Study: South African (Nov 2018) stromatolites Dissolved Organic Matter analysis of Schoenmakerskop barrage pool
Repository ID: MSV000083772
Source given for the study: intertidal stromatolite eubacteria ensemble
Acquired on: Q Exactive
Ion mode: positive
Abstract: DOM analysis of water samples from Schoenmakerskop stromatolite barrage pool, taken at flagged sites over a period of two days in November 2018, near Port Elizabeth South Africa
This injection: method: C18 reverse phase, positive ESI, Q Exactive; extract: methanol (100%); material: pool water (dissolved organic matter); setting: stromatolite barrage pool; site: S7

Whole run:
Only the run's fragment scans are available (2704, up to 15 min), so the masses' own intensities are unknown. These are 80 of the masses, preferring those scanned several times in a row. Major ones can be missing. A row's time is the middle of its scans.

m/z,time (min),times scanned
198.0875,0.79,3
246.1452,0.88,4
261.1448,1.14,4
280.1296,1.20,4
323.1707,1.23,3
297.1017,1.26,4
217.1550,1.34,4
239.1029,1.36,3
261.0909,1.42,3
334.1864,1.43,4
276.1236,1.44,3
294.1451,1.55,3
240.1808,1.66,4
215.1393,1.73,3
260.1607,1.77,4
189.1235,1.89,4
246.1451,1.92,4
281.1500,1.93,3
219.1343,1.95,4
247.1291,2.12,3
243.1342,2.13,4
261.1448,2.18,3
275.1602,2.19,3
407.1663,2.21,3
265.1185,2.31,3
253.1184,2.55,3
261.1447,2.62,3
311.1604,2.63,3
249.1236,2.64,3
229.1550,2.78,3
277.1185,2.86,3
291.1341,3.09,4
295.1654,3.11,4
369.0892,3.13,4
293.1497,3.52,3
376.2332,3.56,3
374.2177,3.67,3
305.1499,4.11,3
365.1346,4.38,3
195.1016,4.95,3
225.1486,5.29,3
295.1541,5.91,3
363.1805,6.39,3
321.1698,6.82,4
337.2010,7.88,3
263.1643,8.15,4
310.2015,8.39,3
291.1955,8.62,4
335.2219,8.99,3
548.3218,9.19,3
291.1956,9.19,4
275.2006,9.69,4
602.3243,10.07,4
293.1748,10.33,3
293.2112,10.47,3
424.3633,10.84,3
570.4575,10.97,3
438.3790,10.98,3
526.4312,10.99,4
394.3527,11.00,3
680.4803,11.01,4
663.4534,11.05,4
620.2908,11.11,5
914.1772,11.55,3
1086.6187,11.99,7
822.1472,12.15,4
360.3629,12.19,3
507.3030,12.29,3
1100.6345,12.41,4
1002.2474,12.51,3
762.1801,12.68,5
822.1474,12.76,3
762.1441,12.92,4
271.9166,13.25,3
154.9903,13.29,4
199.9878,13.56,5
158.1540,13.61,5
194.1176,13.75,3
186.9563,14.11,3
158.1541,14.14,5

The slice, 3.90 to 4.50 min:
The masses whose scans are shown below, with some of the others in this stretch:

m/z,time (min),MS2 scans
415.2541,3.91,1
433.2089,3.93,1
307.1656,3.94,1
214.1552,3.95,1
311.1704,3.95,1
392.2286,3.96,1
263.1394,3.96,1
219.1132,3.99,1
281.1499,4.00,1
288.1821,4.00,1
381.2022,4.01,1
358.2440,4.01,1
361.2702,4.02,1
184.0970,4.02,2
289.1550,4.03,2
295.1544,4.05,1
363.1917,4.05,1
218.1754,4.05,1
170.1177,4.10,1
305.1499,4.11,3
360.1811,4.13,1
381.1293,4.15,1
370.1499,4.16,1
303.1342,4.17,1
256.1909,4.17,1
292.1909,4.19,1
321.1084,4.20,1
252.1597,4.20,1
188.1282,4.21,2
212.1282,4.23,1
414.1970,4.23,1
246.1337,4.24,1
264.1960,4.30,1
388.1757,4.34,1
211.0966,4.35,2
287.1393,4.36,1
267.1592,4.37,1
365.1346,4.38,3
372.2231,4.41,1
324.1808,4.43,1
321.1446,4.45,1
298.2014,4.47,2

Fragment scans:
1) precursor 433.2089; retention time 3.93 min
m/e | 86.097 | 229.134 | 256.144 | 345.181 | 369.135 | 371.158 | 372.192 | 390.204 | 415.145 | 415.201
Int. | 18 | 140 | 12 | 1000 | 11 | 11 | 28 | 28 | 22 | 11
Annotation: Ranked ion formulas (unconfirmed): C21H29N4O6+, score 0.16.

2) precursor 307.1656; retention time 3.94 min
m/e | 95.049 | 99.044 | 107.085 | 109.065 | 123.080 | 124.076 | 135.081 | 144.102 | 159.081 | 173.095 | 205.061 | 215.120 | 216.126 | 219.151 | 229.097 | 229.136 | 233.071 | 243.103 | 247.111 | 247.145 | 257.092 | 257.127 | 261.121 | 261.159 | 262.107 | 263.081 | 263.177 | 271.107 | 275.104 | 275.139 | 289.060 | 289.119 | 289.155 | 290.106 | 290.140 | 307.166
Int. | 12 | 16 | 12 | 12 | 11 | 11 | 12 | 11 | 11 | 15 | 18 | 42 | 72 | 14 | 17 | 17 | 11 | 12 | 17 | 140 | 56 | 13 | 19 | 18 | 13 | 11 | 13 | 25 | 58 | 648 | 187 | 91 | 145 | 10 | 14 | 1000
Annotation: C16H23N2O4+; most likely C16H22N2O4 as [M+H]+. No structure assigned. Estimated probability 0.81.
Ranked candidates for C16H22N2O4 [M+H]+: 0.24 Diatretol, COC1(CC(C)C)NC(=O)C(O)(Cc2ccccc2)NC1=O | 0.76 not listed
Peak formulas, by exact mass: 307.166 = C16H23N2O4+ precursor | 289.155 = C16H21N2O3+ loss of H2O | 275.139 = C15H19N2O3+ loss of CH4O | 247.145 = C14H19N2O2+ loss of C2H4O2 | 216.126 = C13H16N2O+•

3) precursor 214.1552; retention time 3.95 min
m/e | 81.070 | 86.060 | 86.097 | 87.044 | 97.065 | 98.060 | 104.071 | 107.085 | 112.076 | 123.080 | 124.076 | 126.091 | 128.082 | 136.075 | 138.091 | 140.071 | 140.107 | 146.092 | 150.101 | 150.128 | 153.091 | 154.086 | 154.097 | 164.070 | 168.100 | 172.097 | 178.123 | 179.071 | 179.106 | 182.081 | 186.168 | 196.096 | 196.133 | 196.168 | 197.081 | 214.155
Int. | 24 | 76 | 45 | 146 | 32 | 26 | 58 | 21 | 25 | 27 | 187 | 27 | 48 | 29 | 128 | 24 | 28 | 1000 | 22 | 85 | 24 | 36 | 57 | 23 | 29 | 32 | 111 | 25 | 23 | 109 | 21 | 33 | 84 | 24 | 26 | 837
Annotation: Best ion formula, uncertain: C10H20N3O2+. This spectrum alone may not be enough to confirm it. Estimated probability 0.84.
Ranked candidates for C10H19N3O2 [M+H]+: 0.15 CC(C)=CCNC(N)=NCCCC(=O)O | 0.07 N-(3-carboxypropyl)-N-(3-methyl-2-butenyl) guanidine, CC(C)=CCN(CCCC(=O)O)C(=N)N | 0.04 CC(C)=CCOC(=O)CCCN=C(N)N (in silico) | 0.74 not listed
Peak formulas, by exact mass: 214.155 = C10H20N3O2+ precursor | 154.097 = C7H12N3O+ loss of C3H8O | 146.092 = C5H12N3O2+ loss of C5H8 | 138.091 = C8H12NO+ loss of C2H8N2O | 128.082 = C5H10N3O+ loss of C5H10O | 124.076 = C7H10NO+ loss of C3H10N2O | 104.071 = C4H10NO2+ loss of C6H10N2 | 87.044 = C4H7O2+ loss of C6H13N3 | 86.097 = C5H12N+ loss of C5H8N2O2 | 86.060 = C4H8NO+ loss of C6H12N2O

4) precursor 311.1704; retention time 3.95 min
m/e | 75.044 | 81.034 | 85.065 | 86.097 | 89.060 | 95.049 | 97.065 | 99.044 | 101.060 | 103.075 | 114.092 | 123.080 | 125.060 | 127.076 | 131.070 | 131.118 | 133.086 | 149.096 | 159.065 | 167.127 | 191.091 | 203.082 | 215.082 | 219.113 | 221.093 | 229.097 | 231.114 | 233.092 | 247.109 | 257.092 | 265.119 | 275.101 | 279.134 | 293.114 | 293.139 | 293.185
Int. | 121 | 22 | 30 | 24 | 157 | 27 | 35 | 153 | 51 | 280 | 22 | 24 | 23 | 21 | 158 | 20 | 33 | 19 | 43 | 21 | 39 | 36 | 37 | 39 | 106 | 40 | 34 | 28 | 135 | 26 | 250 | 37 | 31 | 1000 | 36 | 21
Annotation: Best ion formula, uncertain: C13H27O8+. This scan alone may not settle the call. Much of the strong signal is not assigned to this ion.

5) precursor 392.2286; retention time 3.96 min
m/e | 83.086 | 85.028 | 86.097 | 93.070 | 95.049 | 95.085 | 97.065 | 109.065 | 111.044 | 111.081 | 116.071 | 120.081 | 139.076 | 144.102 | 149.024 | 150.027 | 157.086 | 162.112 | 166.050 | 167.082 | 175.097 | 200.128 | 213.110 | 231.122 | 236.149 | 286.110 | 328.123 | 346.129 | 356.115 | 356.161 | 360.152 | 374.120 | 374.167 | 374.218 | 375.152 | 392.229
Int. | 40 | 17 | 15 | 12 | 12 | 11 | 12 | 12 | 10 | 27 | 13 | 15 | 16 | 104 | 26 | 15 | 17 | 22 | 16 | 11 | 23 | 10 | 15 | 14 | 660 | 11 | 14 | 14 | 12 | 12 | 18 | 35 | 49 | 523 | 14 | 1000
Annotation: Best ion formula, uncertain: C18H34NO8+. This ion alone may not settle the call. Estimated probability 0.55.
Peak formulas, by exact mass: 392.229 = C18H34NO8+ precursor | 374.218 = C18H32NO7+ loss of H2O | 236.149 = C10H22NO5+ loss of C8H12O3 | 144.102 = C7H14NO2+ | 111.081 = C7H11O+ | 83.086 = C6H11+

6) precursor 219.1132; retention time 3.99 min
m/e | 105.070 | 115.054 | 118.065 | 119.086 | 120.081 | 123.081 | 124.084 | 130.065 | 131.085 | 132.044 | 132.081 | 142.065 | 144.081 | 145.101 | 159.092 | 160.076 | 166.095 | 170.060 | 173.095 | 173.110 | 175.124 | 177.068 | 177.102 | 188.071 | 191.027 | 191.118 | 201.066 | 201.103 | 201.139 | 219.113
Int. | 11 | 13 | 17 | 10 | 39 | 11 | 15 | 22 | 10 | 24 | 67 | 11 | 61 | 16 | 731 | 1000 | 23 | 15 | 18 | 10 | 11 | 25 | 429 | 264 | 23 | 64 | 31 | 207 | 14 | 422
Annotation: [M+H]+ of C12H14N2O2; a weak lead is N-Acetylserotonin, CC(=O)NCCc1c[nH]c2ccc(O)cc12 or something close to it. Estimated probability 0.51.
Ranked candidates for C12H14N2O2 [M+H]+: 0.09 N-Acetylserotonin, CC(=O)NCCc1c[nH]c2ccc(O)cc12 | 0.09 N-[2-(2-oxo-1,3-dihydroindol-3-yl)ethyl]acetamide, CC(=O)NCCC1C(=O)Nc2ccccc21 | 0.04 1-acetyl-1,2,3,3a,8,8ahexahydropyrrolo[2,3-b]indol-3a-ol, CC(=O)N1CCC2(O)c3ccccc3NC12 | 0.78 not listed
Peak formulas, by exact mass: 219.113 = C12H15N2O2+ precursor | 201.103 = C12H13N2O+ loss of H2O | 191.118 = C11H15N2O+ loss of CO | 188.071 = C11H10NO2+ loss of CH5N | 177.102 = C10H13N2O+ loss of C2H2O | 160.076 = C10H10NO+ loss of C2H5NO | 159.092 = C10H11N2+ loss of C2H4O2 | 144.081 = C10H10N+ loss of C2H5NO2 | 132.081 = C9H10N+ loss of C3H5NO2

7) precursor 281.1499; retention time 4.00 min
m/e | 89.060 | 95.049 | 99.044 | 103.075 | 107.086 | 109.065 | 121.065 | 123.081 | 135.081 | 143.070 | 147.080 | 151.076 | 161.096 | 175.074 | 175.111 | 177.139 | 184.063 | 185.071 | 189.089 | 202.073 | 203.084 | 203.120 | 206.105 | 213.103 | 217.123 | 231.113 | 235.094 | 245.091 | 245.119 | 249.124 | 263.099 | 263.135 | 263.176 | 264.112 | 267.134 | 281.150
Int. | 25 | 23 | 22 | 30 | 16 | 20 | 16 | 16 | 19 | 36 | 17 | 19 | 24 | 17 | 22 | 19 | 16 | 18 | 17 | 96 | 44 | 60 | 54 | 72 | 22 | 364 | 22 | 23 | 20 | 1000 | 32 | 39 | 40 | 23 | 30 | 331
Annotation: Best ion formula, uncertain: C14H21N2O4+. Estimated probability 0.70.
Peak formulas, by exact mass: 281.150 = C14H21N2O4+ precursor | 249.124 = C13H17N2O3+ loss of CH4O | 231.113 = C13H15N2O2+ | 213.103 = C13H13N2O+

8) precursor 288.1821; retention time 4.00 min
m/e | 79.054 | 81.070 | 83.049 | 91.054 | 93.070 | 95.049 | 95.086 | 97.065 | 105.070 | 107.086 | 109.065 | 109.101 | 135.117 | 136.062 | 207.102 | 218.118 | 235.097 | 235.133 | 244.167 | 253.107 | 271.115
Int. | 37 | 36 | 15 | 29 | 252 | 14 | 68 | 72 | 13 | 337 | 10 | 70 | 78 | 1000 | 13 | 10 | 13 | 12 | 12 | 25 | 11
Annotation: Small ions: 136.062 C5H6N5+, 135.117 C10H15+, 109.101 C8H13+, 107.086 C8H11+, 97.065 C6H9O+, 95.086 C7H11+, 93.070 C7H9+. Commonly read as 136.062 (protonated adenine), though other structures fit. Ranked ion formulas (unconfirmed): C15H22N5O+, score 0.50.

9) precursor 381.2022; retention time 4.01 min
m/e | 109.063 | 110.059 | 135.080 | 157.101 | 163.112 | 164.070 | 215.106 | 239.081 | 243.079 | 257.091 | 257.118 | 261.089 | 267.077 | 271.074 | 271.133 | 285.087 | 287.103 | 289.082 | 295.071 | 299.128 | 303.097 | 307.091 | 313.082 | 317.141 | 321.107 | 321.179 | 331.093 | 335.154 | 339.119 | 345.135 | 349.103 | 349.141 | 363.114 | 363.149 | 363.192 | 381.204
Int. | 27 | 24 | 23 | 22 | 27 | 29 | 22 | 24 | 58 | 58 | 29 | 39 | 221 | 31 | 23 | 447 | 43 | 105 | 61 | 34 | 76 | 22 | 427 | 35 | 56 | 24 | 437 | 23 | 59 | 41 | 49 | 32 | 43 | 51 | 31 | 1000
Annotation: Small ions: 163.112 C11H15O+, 157.101 C12H13+, 135.080 C9H11O+.

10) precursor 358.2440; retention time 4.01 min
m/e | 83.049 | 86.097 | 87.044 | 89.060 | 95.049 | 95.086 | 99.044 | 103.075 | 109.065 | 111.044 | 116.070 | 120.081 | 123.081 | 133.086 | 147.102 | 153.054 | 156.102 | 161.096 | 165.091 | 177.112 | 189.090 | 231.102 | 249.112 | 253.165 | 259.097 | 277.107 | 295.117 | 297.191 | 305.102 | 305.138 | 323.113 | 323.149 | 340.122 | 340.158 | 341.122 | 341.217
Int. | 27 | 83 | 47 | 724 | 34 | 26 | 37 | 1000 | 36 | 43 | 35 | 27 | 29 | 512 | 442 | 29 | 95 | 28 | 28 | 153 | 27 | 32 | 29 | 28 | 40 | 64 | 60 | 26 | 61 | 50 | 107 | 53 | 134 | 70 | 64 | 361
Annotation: [M+NH4]+ of C15H32O8, probably COCCOCCOCCOCCOCCOCCOCCO. Estimated probability 0.73.
Ranked candidates for C15H32O8 [M+NH4]+: 0.73 COCCOCCOCCOCCOCCOCCOCCO | 0.27 not listed
Peak formulas, by exact mass: 341.217 = C15H33O8+ loss of NH3 | 177.112 = C8H17O4+ | 156.102 = C8H14NO2+ | 147.102 = C7H15O3+ (piece *CCOCCOCCOC) | 133.086 = C6H13O3+ | 111.044 = C6H7O2+ | 103.075 = C5H11O2+ (piece *CCOCCOC) | 89.060 = C4H9O2+ | 87.044 = C4H7O2+

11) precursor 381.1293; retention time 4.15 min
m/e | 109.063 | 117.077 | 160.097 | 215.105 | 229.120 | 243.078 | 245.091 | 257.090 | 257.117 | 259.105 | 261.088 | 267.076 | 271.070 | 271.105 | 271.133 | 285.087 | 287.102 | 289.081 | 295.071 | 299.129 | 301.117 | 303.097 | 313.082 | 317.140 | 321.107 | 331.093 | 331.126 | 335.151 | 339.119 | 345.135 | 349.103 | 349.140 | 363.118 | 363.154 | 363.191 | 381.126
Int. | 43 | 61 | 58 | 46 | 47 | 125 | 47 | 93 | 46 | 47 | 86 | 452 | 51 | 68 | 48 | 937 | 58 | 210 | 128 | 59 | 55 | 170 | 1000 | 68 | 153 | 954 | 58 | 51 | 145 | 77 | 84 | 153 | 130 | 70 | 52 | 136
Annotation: C17H21N2O8+; most likely C17H20N2O8 as [M+H]+. No structure assigned. Estimated probability 0.88.
Peak formulas, by exact mass: 381.126 = C17H21N2O8+ precursor | 363.118 = C17H19N2O7+ loss of H2O | 349.103 = C16H17N2O7+ loss of CH4O | 339.119 = C15H19N2O7+ loss of C2H2O | 331.093 = C16H15N2O6+ | 313.082 = C16H13N2O5+ | 303.097 = C15H15N2O5+ loss of C2H6O3 | 295.071 = C16H11N2O4+ | 289.081 = C14H13N2O5+ loss of C3H8O3 | 287.102 = C15H15N2O4+ loss of C2H6O4 | 285.087 = C15H13N2O4+ | 267.076 = C15H11N2O3+ | 257.117 = C16H17O3+ loss of CH4N2O5 | 160.097 = C7H14NO3+

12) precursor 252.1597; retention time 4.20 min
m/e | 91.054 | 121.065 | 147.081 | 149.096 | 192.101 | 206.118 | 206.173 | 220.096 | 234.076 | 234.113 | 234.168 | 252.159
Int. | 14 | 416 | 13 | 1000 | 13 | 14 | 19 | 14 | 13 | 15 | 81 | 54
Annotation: The ion is C14H22NO3+. Estimated probability 1.00.
Peak formulas, by exact mass: 252.159 = C14H22NO3+ precursor | 149.096 = C10H13O+ loss of C4H9NO2 | 121.065 = C8H9O+ loss of C6H13NO2

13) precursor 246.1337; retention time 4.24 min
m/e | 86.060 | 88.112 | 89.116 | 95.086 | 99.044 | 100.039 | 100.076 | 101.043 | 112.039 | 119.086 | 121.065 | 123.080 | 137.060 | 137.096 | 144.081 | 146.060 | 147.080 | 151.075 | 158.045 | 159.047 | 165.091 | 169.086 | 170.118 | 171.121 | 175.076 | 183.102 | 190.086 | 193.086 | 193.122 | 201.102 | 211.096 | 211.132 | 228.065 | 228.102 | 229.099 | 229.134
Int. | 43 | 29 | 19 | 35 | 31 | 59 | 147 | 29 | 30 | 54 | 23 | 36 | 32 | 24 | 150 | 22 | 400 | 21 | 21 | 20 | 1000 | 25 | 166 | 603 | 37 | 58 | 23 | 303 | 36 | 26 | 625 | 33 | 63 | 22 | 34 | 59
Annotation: C11H20NO5+; most likely C11H16O5 as [M+NH4]+. No structure assigned. Estimated probability 0.92.
Peak formulas, by exact mass: 211.096 = C11H15O4+ loss of H2O + NH3 | 193.086 = C11H13O3+ loss of 2 H2O + NH3 | 183.102 = C10H15O3+ loss of CH5NO2 | 170.118 = C9H16NO2+ loss of C2H4O3 | 165.091 = C10H13O2+ | 147.080 = C10H11O+ | 119.086 = C9H11+

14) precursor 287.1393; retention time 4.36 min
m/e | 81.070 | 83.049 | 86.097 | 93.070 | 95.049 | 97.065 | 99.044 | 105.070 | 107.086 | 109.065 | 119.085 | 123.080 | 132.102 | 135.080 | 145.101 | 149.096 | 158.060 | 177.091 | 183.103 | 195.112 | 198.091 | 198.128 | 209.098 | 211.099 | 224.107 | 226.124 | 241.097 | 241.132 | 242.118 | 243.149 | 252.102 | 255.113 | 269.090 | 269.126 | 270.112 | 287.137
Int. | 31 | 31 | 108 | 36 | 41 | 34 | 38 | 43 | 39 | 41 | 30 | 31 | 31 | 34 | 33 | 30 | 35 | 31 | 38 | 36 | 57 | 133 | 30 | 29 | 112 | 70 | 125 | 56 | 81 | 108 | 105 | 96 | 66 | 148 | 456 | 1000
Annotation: Precursor loses NH3 to 270.112, H2O + NH3 to 252.102, CO2 to 243.149, C2H6O to 241.097. Small ions: 149.096 C10H13O+, 145.101 C11H13+, 135.080 C9H11O+, 132.102 C6H14NO2+, 123.080 C8H11O+, 119.085 C9H11+, 109.065 C7H9O+, 107.086 C8H11+, 105.070 C8H9+, 99.044 C5H7O2+, 97.065 C6H9O+, 95.049 C6H7O+, 93.070 C7H9+, 86.097 C5H12N+, 83.049 C5H7O+, 81.070 C6H9+. Commonly read as 86.097 (leucine or isoleucine immonium), though other structures fit.

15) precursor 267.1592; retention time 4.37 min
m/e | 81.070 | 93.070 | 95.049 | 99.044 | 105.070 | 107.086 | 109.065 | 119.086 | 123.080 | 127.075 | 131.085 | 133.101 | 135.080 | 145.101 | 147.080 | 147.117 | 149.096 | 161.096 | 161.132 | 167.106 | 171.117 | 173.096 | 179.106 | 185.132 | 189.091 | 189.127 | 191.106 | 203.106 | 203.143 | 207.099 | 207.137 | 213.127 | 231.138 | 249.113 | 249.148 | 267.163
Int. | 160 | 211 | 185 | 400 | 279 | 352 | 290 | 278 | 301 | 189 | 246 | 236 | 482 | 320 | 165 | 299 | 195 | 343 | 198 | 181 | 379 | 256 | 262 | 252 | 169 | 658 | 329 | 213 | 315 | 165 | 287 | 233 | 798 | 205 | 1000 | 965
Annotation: Precursor loses H2O to 249.148, 2 H2O to 231.138, C2H4O2 to 207.137, CH2O2 + H2O to 203.143. Ranked ion formulas (unconfirmed): C15H23O4+, score 0.96. Assuming C15H23O4+: assigned ions: 249.148 C15H21O3+, 231.138 C15H19O2+, 213.127 C15H17O+, 207.137 C13H19O2+, 203.143 C14H19O+, 203.106 C13H15O2+, 191.106 C12H15O2+, 189.127 C13H17O+, 189.091 C12H13O2+, 185.132 C14H17+, 179.106 C11H15O2+, 173.096 C12H13O+, 171.117 C13H15+, 167.106 C10H15O2+, 161.132 C12H17+, 161.096 C11H13O+, 149.096 C10H13O+, 147.117 C11H15+, 147.080 C10H11O+, 145.101 C11H13+, 135.080 C9H11O+, 133.101 C10H13+, 131.085 C10H11+, 127.075 C7H11O2+, 123.080 C8H11O+, 119.086 C9H11+, 109.065 C7H9O+, 107.086 C8H11+, 105.070 C8H9+, 99.044 C5H7O2+, 95.049 C6H7O+, 93.070 C7H9+, 81.070 C6H9+. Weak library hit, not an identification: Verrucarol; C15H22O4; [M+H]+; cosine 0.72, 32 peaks.

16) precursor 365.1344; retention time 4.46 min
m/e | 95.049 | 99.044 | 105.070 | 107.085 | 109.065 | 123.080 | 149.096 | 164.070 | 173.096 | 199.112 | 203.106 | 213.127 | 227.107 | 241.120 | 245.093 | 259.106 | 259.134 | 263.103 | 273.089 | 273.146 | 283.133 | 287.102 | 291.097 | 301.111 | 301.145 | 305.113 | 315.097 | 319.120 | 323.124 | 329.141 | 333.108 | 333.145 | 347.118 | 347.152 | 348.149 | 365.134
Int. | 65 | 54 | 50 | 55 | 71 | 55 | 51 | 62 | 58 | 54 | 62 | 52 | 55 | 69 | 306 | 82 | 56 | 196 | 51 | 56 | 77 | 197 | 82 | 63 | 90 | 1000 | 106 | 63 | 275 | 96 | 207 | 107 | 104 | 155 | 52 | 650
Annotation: C17H21N2O7+; most likely C17H20N2O7 as [M+H]+. No structure assigned. Estimated probability 0.73.
Peak formulas, by exact mass: 365.134 = C17H21N2O7+ precursor | 333.108 = C16H17N2O6+ loss of CH4O | 323.124 = C15H19N2O6+ loss of C2H2O | 315.097 = C16H15N2O5+ | 305.113 = C15H17N2O5+ loss of C2H4O2 | 291.097 = C14H15N2O5+ loss of C3H6O2 | 287.102 = C15H15N2O4+ loss of C2H6O3 | 263.103 = C13H15N2O4+ loss of C4H6O3 | 227.107 = C15H15O2+ loss of C2H6N2O5 | 213.127 = C15H17O+ loss of C2H4N2O6 | 203.106 = C13H15O2+ loss of C4H6N2O5 | 199.112 = C14H15O+ loss of C3H6N2O6 | 173.096 = C12H13O+ loss of C5H8N2O6 | 164.070 = C9H10NO2+ | 149.096 = C10H13O+ | 123.080 = C8H11O+ | 109.065 = C7H9O+ | 107.085 = C8H11+ | 105.070 = C8H9+ | 99.044 = C5H7O2+ | 95.049 = C6H7O+

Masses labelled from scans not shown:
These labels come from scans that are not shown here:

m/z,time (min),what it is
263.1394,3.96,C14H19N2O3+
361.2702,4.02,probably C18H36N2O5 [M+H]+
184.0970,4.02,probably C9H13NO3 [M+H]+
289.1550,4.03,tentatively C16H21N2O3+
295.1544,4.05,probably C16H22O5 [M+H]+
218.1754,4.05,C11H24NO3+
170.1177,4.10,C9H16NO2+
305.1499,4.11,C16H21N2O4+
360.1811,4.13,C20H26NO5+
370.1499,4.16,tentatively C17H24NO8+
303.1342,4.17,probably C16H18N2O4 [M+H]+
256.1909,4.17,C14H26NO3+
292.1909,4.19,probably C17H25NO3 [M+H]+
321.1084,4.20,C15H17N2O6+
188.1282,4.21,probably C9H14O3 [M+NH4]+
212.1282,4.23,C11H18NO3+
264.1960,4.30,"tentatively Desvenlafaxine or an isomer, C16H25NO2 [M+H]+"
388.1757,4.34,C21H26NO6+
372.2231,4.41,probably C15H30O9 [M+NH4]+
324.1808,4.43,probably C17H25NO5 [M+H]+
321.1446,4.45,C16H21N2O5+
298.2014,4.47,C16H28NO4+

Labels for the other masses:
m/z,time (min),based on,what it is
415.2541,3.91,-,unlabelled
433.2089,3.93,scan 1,unlabelled
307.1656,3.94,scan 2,probably C16H22N2O4 [M+H]+
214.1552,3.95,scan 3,tentatively C10H20N3O2+
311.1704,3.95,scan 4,tentatively C13H27O8+ (the spectrum may be mixed)
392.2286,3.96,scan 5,tentatively C18H34NO8+
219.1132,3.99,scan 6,"tentatively N-Acetylserotonin or an isomer, C12H14N2O2 [M+H]+"
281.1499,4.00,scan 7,tentatively C14H21N2O4+
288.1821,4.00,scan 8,unlabelled
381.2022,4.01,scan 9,unlabelled
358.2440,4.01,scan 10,"likely COCCOCCOCCOCCOCCOCCOCCO, C15H32O8 [M+NH4]+, usually a lab contaminant"
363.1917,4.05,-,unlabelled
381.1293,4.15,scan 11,probably C17H20N2O8 [M+H]+
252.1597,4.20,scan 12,C14H22NO3+
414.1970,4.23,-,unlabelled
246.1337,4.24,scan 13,probably C11H16O5 [M+NH4]+
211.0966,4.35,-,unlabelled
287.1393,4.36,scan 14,unlabelled
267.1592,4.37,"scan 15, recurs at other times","unlabelled (perhaps background, or a peak's tail)"
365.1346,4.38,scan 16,probably C17H20N2O7 [M+H]+